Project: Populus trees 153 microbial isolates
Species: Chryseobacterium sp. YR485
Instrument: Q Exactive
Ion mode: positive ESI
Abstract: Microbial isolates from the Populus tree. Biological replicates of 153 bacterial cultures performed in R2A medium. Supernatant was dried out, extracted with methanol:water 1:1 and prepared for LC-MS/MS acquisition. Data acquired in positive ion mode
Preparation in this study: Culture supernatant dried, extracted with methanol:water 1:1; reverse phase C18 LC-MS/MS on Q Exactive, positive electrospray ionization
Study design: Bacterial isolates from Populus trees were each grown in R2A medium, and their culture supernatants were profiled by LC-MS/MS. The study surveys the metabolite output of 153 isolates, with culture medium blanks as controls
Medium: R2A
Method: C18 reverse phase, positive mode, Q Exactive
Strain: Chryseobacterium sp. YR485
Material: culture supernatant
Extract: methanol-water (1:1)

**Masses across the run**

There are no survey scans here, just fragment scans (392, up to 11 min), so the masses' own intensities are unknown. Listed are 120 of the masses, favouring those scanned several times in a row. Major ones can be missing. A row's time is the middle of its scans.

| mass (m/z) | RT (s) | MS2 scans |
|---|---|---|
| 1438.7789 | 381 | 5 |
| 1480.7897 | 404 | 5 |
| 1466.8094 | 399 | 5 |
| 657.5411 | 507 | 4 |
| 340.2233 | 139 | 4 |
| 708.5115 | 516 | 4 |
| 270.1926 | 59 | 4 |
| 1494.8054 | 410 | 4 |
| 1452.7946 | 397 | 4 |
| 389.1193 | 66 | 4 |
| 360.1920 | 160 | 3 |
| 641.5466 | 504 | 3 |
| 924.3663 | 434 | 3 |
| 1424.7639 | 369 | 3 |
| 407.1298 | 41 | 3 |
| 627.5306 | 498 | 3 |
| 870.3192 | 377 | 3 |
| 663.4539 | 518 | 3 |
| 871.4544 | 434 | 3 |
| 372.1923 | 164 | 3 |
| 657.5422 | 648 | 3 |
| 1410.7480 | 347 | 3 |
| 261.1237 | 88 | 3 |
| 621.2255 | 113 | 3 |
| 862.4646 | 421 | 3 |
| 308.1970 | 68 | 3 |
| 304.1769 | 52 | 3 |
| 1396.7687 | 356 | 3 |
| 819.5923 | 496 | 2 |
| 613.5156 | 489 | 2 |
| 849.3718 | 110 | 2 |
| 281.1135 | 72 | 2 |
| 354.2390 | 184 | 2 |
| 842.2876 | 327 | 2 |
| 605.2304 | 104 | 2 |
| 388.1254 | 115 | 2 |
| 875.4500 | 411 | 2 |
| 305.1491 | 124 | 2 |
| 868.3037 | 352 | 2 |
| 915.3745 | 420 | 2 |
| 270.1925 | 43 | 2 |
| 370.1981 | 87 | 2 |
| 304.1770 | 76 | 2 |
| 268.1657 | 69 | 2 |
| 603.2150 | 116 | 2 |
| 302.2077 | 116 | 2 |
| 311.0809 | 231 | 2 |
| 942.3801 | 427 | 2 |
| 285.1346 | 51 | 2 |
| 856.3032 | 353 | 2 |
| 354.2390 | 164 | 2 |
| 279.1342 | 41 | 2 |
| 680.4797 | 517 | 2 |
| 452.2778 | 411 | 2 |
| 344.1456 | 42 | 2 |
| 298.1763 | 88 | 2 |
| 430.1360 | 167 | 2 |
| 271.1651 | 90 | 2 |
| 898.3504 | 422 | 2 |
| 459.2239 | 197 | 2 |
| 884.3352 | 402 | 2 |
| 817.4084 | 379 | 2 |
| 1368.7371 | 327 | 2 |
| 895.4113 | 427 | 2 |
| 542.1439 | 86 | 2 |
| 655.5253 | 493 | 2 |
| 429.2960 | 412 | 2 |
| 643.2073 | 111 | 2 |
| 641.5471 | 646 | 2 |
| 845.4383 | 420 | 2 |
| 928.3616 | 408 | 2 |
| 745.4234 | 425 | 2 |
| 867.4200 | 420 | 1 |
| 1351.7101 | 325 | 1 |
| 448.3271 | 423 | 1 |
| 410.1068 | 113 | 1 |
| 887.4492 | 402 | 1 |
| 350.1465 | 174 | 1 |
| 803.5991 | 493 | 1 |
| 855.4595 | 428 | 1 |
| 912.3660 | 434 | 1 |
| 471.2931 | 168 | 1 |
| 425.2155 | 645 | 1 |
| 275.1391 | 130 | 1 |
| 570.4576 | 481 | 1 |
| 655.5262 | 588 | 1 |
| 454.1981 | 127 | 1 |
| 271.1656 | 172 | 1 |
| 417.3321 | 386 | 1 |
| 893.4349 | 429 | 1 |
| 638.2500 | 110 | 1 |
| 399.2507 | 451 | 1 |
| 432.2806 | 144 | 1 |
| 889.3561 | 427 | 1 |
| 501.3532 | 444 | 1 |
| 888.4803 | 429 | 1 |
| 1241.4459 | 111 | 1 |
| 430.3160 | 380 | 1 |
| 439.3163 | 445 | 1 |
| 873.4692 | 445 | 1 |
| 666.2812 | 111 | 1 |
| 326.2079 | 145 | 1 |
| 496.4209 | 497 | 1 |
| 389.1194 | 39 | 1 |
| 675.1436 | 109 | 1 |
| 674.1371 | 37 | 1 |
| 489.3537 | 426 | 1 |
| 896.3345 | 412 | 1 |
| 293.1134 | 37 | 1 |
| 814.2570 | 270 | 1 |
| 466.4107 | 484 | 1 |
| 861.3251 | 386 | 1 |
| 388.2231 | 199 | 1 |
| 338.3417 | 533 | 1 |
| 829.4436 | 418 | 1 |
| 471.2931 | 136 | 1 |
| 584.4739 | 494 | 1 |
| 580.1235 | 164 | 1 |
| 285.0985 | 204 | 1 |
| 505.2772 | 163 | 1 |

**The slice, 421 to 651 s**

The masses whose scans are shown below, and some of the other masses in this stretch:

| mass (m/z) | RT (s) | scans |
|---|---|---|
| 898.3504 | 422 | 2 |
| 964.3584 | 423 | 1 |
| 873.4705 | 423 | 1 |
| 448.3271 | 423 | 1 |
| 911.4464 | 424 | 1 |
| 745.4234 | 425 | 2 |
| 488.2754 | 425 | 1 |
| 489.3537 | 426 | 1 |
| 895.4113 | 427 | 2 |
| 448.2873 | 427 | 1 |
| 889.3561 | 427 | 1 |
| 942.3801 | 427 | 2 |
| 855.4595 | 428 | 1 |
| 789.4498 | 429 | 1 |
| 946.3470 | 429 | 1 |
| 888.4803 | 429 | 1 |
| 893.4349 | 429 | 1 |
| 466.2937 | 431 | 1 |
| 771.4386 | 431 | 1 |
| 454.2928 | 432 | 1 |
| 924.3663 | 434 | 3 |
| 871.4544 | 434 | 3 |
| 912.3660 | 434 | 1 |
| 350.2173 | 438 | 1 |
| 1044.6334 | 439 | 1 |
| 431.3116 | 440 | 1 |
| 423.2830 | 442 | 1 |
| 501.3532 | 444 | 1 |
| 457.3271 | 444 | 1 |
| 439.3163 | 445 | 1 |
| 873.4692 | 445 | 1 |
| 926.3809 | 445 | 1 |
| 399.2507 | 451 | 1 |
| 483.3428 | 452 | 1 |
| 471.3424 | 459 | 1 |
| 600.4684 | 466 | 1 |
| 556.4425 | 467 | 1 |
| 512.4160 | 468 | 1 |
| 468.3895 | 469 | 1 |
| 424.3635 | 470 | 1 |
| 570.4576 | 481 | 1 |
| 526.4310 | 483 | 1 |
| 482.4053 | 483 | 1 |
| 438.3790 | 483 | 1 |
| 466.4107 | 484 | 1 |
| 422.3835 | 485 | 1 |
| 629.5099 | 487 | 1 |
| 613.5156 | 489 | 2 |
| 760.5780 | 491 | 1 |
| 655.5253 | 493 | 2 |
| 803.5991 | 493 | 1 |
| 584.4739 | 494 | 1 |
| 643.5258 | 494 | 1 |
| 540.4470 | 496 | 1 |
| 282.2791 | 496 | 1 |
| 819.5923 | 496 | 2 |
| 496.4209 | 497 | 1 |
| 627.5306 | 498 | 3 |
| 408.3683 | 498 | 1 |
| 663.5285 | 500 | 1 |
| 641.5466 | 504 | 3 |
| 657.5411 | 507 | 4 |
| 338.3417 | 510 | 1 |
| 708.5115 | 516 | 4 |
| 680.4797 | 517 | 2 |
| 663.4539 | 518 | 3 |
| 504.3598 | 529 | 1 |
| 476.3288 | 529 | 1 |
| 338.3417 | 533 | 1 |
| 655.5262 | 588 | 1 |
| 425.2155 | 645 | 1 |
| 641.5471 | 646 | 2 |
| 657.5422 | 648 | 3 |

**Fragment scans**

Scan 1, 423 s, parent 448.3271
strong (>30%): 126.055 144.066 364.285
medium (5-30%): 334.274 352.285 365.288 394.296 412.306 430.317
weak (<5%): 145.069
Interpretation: Likely formula C23H45NO7 ([M+H]+, ion C23H46NO7+).
Peak assignments:
  m/z 430.317 C23H44NO6+ loss of H2O
  m/z 412.306 C23H42NO5+ loss of 2 H2O
  m/z 394.296 C23H40NO4+ loss of 3 H2O
  m/z 364.285 C22H38NO3+
  m/z 352.285 C21H38NO3+
  m/z 334.274 C21H36NO2+
  m/z 144.066 C6H10NO3+
  m/z 126.055 C6H8NO2+

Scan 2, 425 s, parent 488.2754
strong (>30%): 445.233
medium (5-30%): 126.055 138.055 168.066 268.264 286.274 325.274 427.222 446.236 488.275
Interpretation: Likely formula C22H44NO7P ([M+Na]+, ion C22H44NNaO7P+). Class: Glycerophospholipids.
Peak assignments:
  m/z 488.275 precursor
  m/z 445.233 C20H39NaO7P+ loss of C2H5N
  m/z 427.222 C20H37NaO6P+ loss of C2H7NO
  m/z 325.274 C20H37O3+ loss of C2H7NNaO4P
  m/z 286.274 C17H36NO2+
  m/z 268.264 C17H34NO+
  m/z 168.066 C8H10NO3+
  m/z 138.055 C7H8NO2+
  m/z 126.055 C6H8NO2+

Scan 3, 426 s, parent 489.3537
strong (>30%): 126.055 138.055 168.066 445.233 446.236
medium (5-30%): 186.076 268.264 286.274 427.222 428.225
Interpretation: Ion formula C25H49N2O7+; adduct and structure open. This ion alone may not settle the call.
Peak assignments:
  m/z 286.274 C17H36NO2+
  m/z 268.264 C17H34NO+
  m/z 186.076 C8H12NO4+
  m/z 168.066 C8H10NO3+
  m/z 138.055 C7H8NO2+
  m/z 126.055 C6H8NO2+

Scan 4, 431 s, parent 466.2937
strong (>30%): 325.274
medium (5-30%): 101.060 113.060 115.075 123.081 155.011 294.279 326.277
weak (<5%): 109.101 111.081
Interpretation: Level 3: LPE 17:1 | C22H44NO7P | [M+H]+.
Peak assignments:
  m/z 325.274 C20H37O3+ loss of C2H8NO4P
  m/z 294.279 C19H36NO+ loss of C3H9O6P
  m/z 155.011 C3H8O5P+
  m/z 123.081 C8H11O+
  m/z 115.075 C6H11O2+
  m/z 113.060 C6H9O2+
  m/z 111.081 C7H11O+
  m/z 109.101 C8H13+
  m/z 101.060 C5H9O2+

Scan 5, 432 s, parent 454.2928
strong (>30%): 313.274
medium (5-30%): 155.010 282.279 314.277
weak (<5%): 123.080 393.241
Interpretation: lysophosphatidylethanolamine; LPE 16:0; C21H44NO7P; [M+H]+.
Peak assignments:
  m/z 313.274 C19H37O3+ loss of C2H8NO4P
  m/z 282.279 C18H36NO+ loss of C3H9O6P
  m/z 155.010 C3H8O5P+

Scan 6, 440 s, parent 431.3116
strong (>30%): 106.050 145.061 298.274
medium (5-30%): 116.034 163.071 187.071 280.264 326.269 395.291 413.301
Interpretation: Likely formula C22H42N2O6 ([M+H]+, ion C22H43N2O6+). Class: Carboxylic acids and derivatives.
Peak assignments:
  m/z 413.301 C22H41N2O5+ loss of H2O
  m/z 395.291 C22H39N2O4+ loss of 2 H2O
  m/z 326.269 C19H36NO3+ loss of C3H7NO3
  m/z 298.274 C18H36NO2+ loss of C4H7NO4
  m/z 280.264 C18H34NO+ loss of C4H9NO5
  m/z 187.071 C7H11N2O4+
  m/z 163.071 C5H11N2O4+
  m/z 145.061 C5H9N2O3+
  m/z 116.034 C4H6NO3+
  m/z 106.050 C3H8NO3+

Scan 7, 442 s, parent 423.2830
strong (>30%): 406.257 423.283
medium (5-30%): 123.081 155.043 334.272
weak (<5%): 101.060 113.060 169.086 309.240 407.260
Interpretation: Likely formula C21H40N2O5 ([M+Na]+, ion C21H40N2NaO5+). Class: Carboxylic acids and derivatives.
Peak assignments:
  m/z 423.283 precursor
  m/z 406.257 C21H37NNaO5+ loss of NH3
  m/z 334.272 C19H37NNaO2+ loss of C2H3NO3
  m/z 309.240 C17H34NaO3+ loss of C4H6N2O2
  m/z 169.086 C9H13O3+
  m/z 155.043 C4H8N2NaO3+
  m/z 123.081 C8H11O+
  m/z 113.060 C6H9O2+
  m/z 101.060 C5H9O2+
Possible structures for C21H40N2O5 [M+Na]+ (probability):
  CCCCCCCCCCCCCCC(O)CC(=O)NC(CC(N)=O)C(=O)O (in silico) (0.08)
  none of these (0.92)

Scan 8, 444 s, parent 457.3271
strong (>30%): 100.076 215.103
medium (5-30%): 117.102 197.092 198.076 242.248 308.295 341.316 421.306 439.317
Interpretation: Likely formula C24H44N2O6 ([M+H]+, ion C24H45N2O6+).
Peak assignments:
  m/z 439.317 C24H43N2O5+ loss of H2O
  m/z 421.306 C24H41N2O4+ loss of 2 H2O
  m/z 341.316 C20H41N2O2+ loss of C4H4O4
  m/z 308.295 C20H38NO+ loss of C4H7NO5
  m/z 242.248 C15H32NO+
  m/z 215.103 C9H15N2O4+
  m/z 198.076 C9H12NO4+
  m/z 197.092 C9H13N2O3+
  m/z 117.102 C5H13N2O+
  m/z 100.076 C5H10NO+

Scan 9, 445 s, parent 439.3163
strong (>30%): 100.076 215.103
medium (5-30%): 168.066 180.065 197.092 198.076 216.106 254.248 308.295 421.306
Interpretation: Elutes with scan 8, and the two masses fit one molecule, C24H44N2O6, as [M+H]+ there and [M+H-H2O]+ here. So this ion is probably C24H43N2O5+.
Peak assignments:
  m/z 421.306 C24H41N2O4+ loss of H2O
  m/z 308.295 C20H38NO+ loss of C4H5NO4
  m/z 254.248 C16H32NO+ loss of C8H11NO4
  m/z 215.103 C9H15N2O4+
  m/z 198.076 C9H12NO4+
  m/z 197.092 C9H13N2O3+
  m/z 180.065 C9H10NO3+
  m/z 168.066 C8H10NO3+
  m/z 100.076 C5H10NO+

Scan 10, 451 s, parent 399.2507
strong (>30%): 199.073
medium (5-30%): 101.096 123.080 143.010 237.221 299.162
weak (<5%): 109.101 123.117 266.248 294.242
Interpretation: Level 3: C18H39O7P | [M+H]+ | Tri(butoxyethyl)phosphate or isomer | CCCCOCCOP(=O)(OCCOCCCC)OCCOCCCC. Class: Organic phosphoric acids and derivatives.
Peak assignments:
  m/z 299.162 C12H28O6P+ loss of C6H12O
  m/z 199.073 C6H16O5P+
  m/z 143.010 C2H8O5P+

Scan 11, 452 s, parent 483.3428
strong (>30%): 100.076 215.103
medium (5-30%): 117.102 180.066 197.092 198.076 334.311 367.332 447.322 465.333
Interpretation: Ion formula C26H47N2O6+; adduct and structure open.
Peak assignments:
  m/z 465.333 C26H45N2O5+ loss of H2O
  m/z 447.322 C26H43N2O4+ loss of 2 H2O
  m/z 367.332 C22H43N2O2+ loss of C4H4O4
  m/z 334.311 C22H40NO+ loss of C4H7NO5
  m/z 215.103 C9H15N2O4+
  m/z 198.076 C9H12NO4+
  m/z 197.092 C9H13N2O3+
  m/z 180.066 C9H10NO3+
  m/z 117.102 C5H13N2O+
  m/z 100.076 C5H10NO+

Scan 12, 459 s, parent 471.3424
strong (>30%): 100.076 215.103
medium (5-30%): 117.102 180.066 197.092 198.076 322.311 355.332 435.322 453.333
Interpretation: Likely formula C25H46N2O6 ([M+H]+, ion C25H47N2O6+).
Peak assignments:
  m/z 453.333 C25H45N2O5+ loss of H2O
  m/z 435.322 C25H43N2O4+ loss of 2 H2O
  m/z 355.332 C21H43N2O2+ loss of C4H4O4
  m/z 322.311 C21H40NO+ loss of C4H7NO5
  m/z 215.103 C9H15N2O4+
  m/z 198.076 C9H12NO4+
  m/z 197.092 C9H13N2O3+
  m/z 180.066 C9H10NO3+
  m/z 117.102 C5H13N2O+
  m/z 100.076 C5H10NO+

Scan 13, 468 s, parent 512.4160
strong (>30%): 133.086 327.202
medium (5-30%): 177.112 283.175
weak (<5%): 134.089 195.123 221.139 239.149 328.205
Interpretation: Likely formula C26H54O8 ([M+NH4]+, ion C26H58NO8+). Class: Organooxygen compounds.
Peak assignments:
  m/z 327.202 C14H31O8+ loss of C12H27N
  m/z 283.175 C12H27O7+
  m/z 239.149 C10H23O6+
  m/z 177.112 C8H17O4+
  m/z 133.086 C6H13O3+
Possible structures for C26H54O8 [M+NH4]+ (probability):
  Dodecylheptaglycol, CCCCCCCCCCCCOCCOCCOCCOCCOCCOCCOCCO (0.38)
  CCCCCCCCCCC(C)OCCOCCOCCOCCOCCOCCOCCO (in silico) (0.04)
  CCCCCCCC(CCCC)OCCOCCOCCOCCOCCOCCOCCO (0.04)
  none of these (0.54)

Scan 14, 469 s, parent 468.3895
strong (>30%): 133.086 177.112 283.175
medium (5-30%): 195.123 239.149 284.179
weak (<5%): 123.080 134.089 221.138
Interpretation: Likely formula C24H50O7 ([M+NH4]+, ion C24H54NO7+). Class: Organooxygen compounds.
Peak assignments:
  m/z 283.175 C12H27O7+ loss of C12H27N
  m/z 239.149 C10H23O6+
  m/z 195.123 C8H19O5+

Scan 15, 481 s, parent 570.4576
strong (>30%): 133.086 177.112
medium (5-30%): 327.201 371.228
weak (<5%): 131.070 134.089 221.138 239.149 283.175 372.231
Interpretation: Likely formula C29H60O9 ([M+NH4]+, ion C29H64NO9+). Class: Organooxygen compounds.
Peak assignments:
  m/z 371.228 C16H35O9+ loss of C13H29N
  m/z 327.201 C14H31O8+
  m/z 283.175 C12H27O7+
  m/z 177.112 C8H17O4+
  m/z 133.086 C6H13O3+
Possible structures for C29H60O9 [M+NH4]+ (probability):
  CCCCCCCCCCCC(C)OCCOCCOCCOCCOCCOCCOCCOCCO (0.27)
  CCCCCCCCCCCCCOCCOCCOCCOCCOCCOCCOCCOCCO (0.18)
  none of these (0.55)

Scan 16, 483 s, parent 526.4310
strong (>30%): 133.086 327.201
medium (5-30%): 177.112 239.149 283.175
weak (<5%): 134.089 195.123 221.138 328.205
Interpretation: Likely formula C27H56O8 ([M+NH4]+, ion C27H60NO8+). Class: Organooxygen compounds.
Peak assignments:
  m/z 327.201 C14H31O8+ loss of C13H29N
  m/z 283.175 C12H27O7+
  m/z 239.149 C10H23O6+
Possible structures for C27H56O8 [M+NH4]+ (probability):
  CCCCCCCCCCCCCOCCOCCOCCOCCOCCOCCOCCO (0.17)
  CCCCCCCCCCCC(C)OCCOCCOCCOCCOCCOCCOCCO (in silico) (0.09)
  none of these (0.74)

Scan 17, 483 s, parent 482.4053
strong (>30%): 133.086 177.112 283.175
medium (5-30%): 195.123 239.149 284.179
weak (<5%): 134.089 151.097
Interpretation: Likely formula C25H52O7 ([M+NH4]+, ion C25H56NO7+). Class: Organooxygen compounds.
Peak assignments:
  m/z 283.175 C12H27O7+ loss of C13H29N
  m/z 239.149 C10H23O6+
  m/z 195.123 C8H19O5+
Possible structures for C25H52O7 [M+NH4]+ (probability):
  CCCCCCCCCCCCCOCCOCCOCCOCCOCCOCCO (0.24)
  CCCCCCCCCCCC(C)OCCOCCOCCOCCOCCOCCO (in silico) (0.08)
  none of these (0.68)

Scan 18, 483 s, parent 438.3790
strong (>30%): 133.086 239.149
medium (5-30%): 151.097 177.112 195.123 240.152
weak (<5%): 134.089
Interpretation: Likely formula C23H48O6 ([M+NH4]+, ion C23H52NO6+). Class: Organooxygen compounds.
Peak assignments:
  m/z 239.149 C10H23O6+ loss of C13H29N
  m/z 195.123 C8H19O5+
  m/z 151.097 C6H15O4+
Possible structures for C23H48O6 [M+NH4]+ (probability):
  2-[2-[2-[2-(2-tridecoxyethoxy)ethoxy]ethoxy]ethoxy]ethanol, CCCCCCCCCCCCCOCCOCCOCCOCCOCCO (0.13)
  CCCCCCCCCCCC(C)OCCOCCOCCOCCOCCO (in silico) (0.12)
  none of these (0.75)

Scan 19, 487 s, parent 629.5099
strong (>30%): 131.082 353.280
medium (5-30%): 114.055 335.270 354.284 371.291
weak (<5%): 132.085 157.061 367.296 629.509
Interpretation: Likely formula C35H68N2O7 ([M+H]+, ion C35H69N2O7+).
Peak assignments:
  m/z 629.509 precursor
  m/z 371.291 C20H39N2O4+
  m/z 353.280 C20H37N2O3+
  m/z 335.270 C20H35N2O2+
  m/z 131.082 C5H11N2O2+
  m/z 114.055 C5H8NO2+

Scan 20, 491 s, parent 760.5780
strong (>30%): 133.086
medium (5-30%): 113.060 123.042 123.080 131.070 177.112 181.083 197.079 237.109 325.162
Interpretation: Likely formula C38H78O13 ([M+NH4]+, ion C38H82NO13+).
Peak assignments:
  m/z 177.112 C8H17O4+
  m/z 133.086 C6H13O3+
  m/z 131.070 C6H11O3+
  m/z 123.080 C8H11O+
  m/z 113.060 C6H9O2+
Possible structures for C38H78O13 [M+NH4]+ (probability):
  CCCCCCCCCCCCCCOCCOCCOCCOCCOCCOCCOCCOCCOCCOCCOCCOCCO (0.14)
  CCCCCCCCCCOCCOCCOCCOCCOCCOCCOCCOCCOCCOCCOCCOCCOCCCC (0.06)
  CCCCCCCCOCCOCCOCCOCCOCCOCCOCCOCCOCCOCCOCCOCCOCCCCCC (0.06)
  CCCCCCCCCCCCCCCCOC(O)COCCOCCOCCOCCOCCOCCOCCOCCOCCOCCO (0.05)
  CCCCCCCCCCCCCCCCOCCOCCOCCOCCOCC(O)COCC(O)COCCOCCOCCOCCO (0.04)
  none of these (0.65)

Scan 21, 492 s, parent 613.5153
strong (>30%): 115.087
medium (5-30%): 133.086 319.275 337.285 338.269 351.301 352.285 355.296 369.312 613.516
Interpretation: Likely formula C35H68N2O6 ([M+H]+, ion C35H69N2O6+). Class: Carboxylic acids and derivatives.
Peak assignments:
  m/z 613.516 precursor
  m/z 369.312 C21H41N2O3+
  m/z 355.296 C20H39N2O3+
  m/z 352.285 C21H38NO3+
  m/z 351.301 C21H39N2O2+
  m/z 338.269 C20H36NO3+
  m/z 337.285 C20H37N2O2+
  m/z 319.275 C20H35N2O+
  m/z 115.087 C5H11N2O+
Possible structures for C35H68N2O6 [M+H]+ (probability):
  CC(C)CCCCCCCCCC(O)CC(=O)OC(CCCCCCCCCC(C)C)CC(=O)NC(CCCN)C(=O)O (in silico) (0.14)
  none of these (0.86)

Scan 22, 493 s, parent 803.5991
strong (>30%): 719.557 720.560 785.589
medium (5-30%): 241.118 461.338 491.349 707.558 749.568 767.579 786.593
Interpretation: Precursor loses H2O to 785.589, 2 H2O to 767.579, 3 H2O to 749.568.

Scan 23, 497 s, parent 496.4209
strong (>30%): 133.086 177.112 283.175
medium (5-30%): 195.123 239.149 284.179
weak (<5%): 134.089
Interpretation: Likely formula C26H54O7 ([M+NH4]+, ion C26H58NO7+). Class: Organooxygen compounds.
Peak assignments:
  m/z 283.175 C12H27O7+
  m/z 239.149 C10H23O6+
  m/z 195.123 C8H19O5+
Possible structures for C26H54O7 [M+NH4]+ (probability):
  3,6,9,12,15,18-Hexaoxadotriacontan-1-ol, CCCCCCCCCCCCCCOCCOCCOCCOCCOCCOCCO (0.43)
  CCCCCCCCCCCCC(C)OCCOCCOCCOCCOCCOCCO (in silico) (0.07)
  none of these (0.50)

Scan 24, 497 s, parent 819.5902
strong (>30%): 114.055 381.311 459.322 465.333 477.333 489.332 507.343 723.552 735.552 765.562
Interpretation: Fragments with one fitting formula: 114.055 C5H8NO2+.

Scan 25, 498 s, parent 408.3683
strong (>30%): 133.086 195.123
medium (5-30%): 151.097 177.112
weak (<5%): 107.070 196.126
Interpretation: Likely formula C22H46O5 ([M+NH4]+, ion C22H50NO5+). Class: Organooxygen compounds.
Peak assignments:
  m/z 195.123 C8H19O5+
  m/z 151.097 C6H15O4+
  m/z 107.070 C4H11O3+
Possible structures for C22H46O5 [M+NH4]+ (probability):
  2-[2-[2-(2-tetradecoxyethoxy)ethoxy]ethoxy]ethanol, CCCCCCCCCCCCCCOCCOCCOCCOCCO (0.47)
  CCCCCCCCCCC(C)CCOCCOCCOCCOCCO (in silico) (0.03)
  none of these (0.50)

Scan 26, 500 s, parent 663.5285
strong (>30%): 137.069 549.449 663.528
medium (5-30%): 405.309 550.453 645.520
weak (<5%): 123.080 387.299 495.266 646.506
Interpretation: Likely formula C37H72N2O6 ([M+Na]+, ion C37H72N2NaO6+). Class: Carboxylic acids and derivatives. This ion alone may not settle the call.
Peak assignments:
  m/z 663.528 precursor
  m/z 645.520 C37H70N2NaO5+ loss of H2O
  m/z 549.449 C32H62NaO5+ loss of C5H10N2O
  m/z 405.309 C22H42N2NaO3+
  m/z 387.299 C22H40N2NaO2+
  m/z 137.069 C5H10N2NaO+
  m/z 123.080 C8H11O+

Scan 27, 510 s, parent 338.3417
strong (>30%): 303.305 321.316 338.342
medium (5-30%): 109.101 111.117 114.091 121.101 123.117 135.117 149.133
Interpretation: Tentative: FA 22:1 amide (C22H43NO, [M+H]+). Class: fatty acid amide.
Peak assignments:
  m/z 338.342 precursor
  m/z 321.316 C22H41O+ loss of NH3
  m/z 303.305 C22H39+ loss of H2O + NH3
  m/z 149.133 C11H17+
  m/z 135.117 C10H15+
  m/z 123.117 C9H15+
  m/z 121.101 C9H13+
  m/z 114.091 C6H12NO+
  m/z 111.117 C8H15+
  m/z 109.101 C8H13+

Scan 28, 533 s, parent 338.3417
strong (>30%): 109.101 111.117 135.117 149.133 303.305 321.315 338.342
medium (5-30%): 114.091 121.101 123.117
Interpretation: Level 3: C22H43NO | [M+H]+ | FA 22:1 amide or isomer. Class: fatty acid amide.
Peak assignments:
  m/z 338.342 precursor
  m/z 321.315 C22H41O+ loss of NH3
  m/z 303.305 C22H39+ loss of H2O + NH3
  m/z 149.133 C11H17+
  m/z 135.117 C10H15+
  m/z 123.117 C9H15+
  m/z 121.101 C9H13+
  m/z 114.091 C6H12NO+
  m/z 111.117 C8H15+
  m/z 109.101 C8H13+

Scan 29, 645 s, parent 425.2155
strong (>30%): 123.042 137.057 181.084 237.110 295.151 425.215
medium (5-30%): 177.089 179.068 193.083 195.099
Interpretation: Likely formula C20H34O8 ([M+Na]+, ion C20H34NaO8+).
Peak assignments:
  m/z 425.215 precursor
  m/z 295.151 C14H24NaO5+ loss of C6H10O3
  m/z 237.110 C11H18NaO4+ loss of C9H16O4
  m/z 195.099 C9H16NaO3+
  m/z 193.083 C9H14NaO3+
  m/z 181.084 C8H14NaO3+
  m/z 179.068 C8H12NaO3+
  m/z 177.089 C9H14NaO2+
  m/z 137.057 C6H10NaO2+
  m/z 123.042 C5H8NaO2+

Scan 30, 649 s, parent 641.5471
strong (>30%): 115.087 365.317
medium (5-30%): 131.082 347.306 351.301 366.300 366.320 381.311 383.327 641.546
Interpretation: Likely formula C37H72N2O6 ([M+H]+, ion C37H73N2O6+). Class: Carboxylic acids and derivatives.
Peak assignments:
  m/z 641.546 precursor
  m/z 383.327 C22H43N2O3+
  m/z 381.311 C22H41N2O3+
  m/z 366.300 C22H40NO3+
  m/z 365.317 C22H41N2O2+
  m/z 351.301 C21H39N2O2+
  m/z 347.306 C22H39N2O+
  m/z 131.082 C5H11N2O2+
  m/z 115.087 C5H11N2O+

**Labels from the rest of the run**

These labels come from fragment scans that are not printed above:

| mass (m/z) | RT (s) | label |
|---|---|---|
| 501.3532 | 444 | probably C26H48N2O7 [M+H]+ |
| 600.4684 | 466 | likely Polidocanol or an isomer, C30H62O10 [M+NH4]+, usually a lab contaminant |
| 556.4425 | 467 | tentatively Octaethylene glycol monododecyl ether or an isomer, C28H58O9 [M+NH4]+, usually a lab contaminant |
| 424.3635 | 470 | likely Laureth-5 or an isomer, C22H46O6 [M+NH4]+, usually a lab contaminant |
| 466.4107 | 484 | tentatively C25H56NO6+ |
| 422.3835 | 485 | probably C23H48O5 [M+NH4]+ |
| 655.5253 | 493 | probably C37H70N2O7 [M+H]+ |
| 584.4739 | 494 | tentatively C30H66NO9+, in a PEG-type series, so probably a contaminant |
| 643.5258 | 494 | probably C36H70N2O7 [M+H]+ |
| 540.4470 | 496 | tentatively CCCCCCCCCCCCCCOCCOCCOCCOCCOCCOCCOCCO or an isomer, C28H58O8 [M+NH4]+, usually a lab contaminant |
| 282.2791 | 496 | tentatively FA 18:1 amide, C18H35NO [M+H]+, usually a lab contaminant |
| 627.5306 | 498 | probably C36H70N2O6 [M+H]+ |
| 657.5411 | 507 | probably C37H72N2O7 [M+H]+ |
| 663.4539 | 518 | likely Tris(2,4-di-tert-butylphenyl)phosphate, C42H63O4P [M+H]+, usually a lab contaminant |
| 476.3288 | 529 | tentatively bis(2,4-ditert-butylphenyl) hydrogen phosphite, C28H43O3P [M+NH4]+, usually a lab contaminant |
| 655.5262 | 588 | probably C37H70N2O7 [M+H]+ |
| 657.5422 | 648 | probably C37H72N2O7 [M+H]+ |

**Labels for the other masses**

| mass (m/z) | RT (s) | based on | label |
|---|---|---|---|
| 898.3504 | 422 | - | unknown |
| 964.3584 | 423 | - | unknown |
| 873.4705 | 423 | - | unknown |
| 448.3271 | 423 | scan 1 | probably C23H45NO7 [M+H]+ |
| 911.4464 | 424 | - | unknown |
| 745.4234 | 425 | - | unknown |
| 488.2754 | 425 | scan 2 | probably C22H44NO7P [M+Na]+ |
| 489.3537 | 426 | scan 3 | probably C25H49N2O7+ |
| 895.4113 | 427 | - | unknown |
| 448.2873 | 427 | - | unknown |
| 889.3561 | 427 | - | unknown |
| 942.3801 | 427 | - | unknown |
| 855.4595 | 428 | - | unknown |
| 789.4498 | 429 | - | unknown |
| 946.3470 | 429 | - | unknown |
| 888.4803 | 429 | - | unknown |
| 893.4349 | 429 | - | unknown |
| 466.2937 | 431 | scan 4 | LPE 17:1, C22H44NO7P [M+H]+ |
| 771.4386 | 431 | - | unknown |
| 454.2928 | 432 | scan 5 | LPE 16:0, C21H44NO7P [M+H]+ |
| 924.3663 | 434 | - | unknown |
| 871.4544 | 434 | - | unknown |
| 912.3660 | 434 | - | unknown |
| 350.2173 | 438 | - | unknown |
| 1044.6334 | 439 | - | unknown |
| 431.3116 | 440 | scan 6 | probably C22H42N2O6 [M+H]+ |
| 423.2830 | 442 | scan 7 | probably C21H40N2O5 [M+Na]+ |
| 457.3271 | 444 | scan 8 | probably C24H44N2O6 [M+H]+ |
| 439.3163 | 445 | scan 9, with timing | probably [M+H-H2O]+ of the molecule that gives 457.3271 (C24H44N2O6) |
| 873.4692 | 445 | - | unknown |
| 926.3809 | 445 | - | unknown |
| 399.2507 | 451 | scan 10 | tentatively Tri(butoxyethyl)phosphate or an isomer, C18H39O7P [M+H]+, usually a lab contaminant |
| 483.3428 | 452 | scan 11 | C26H47N2O6+ |
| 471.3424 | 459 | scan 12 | probably C25H46N2O6 [M+H]+ |
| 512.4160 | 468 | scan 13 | probably C26H54O8 [M+NH4]+, in a PEG-type series, so probably a contaminant |
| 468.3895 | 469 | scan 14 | probably C24H50O7 [M+NH4]+, in a PEG-type series, so probably a contaminant |
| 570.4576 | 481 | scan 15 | probably C29H60O9 [M+NH4]+ |
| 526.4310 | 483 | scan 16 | probably C27H56O8 [M+NH4]+ |
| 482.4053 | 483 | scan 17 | probably C25H52O7 [M+NH4]+ |
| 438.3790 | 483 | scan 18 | probably C23H48O6 [M+NH4]+ |
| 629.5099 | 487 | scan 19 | probably C35H68N2O7 [M+H]+ |
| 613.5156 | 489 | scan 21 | probably C35H68N2O6 [M+H]+ |
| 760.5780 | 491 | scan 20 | probably C38H78O13 [M+NH4]+ |
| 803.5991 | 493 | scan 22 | unknown |
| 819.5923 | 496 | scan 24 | unknown |
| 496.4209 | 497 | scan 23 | probably C26H54O7 [M+NH4]+, in a PEG-type series, so probably a contaminant |
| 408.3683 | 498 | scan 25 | probably C22H46O5 [M+NH4]+, in a PEG-type series, so probably a contaminant |
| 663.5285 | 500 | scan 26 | probably C37H72N2O6 [M+Na]+ |
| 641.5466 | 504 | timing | probably [M+H]+ of the molecule that gives 663.5285 (C37H72N2O6) |
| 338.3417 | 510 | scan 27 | tentatively FA 22:1 amide or an isomer, C22H43NO [M+H]+, usually a lab contaminant |
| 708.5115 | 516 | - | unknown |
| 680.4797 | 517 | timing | probably [M+NH4]+ of the molecule that gives 663.4539 (likely Tris(2,4-di-tert-butylphenyl)phosphate), usually a lab contaminant |
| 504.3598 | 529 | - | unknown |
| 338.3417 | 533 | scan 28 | tentatively FA 22:1 amide or an isomer, C22H43NO [M+H]+, usually a lab contaminant |
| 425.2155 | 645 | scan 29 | probably C20H34O8 [M+Na]+ |
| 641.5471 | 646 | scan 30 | probably C37H72N2O6 [M+H]+ |

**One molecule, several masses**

- At 444 s, 2 masses probably come from one molecule, C24H44N2O6: 457.3271 [M+H]+ and 439.3163 [M+H-H2O]+.
- At 500 s, 2 masses probably come from one molecule, C37H72N2O6: 663.5285 [M+Na]+ and 641.5466 [M+H]+.
- At 518 s, 2 masses probably come from one molecule, likely Tris(2,4-di-tert-butylphenyl)phosphate (C42H63O4P), usually a lab contaminant: 663.4539 [M+H]+ and 680.4797 [M+NH4]+.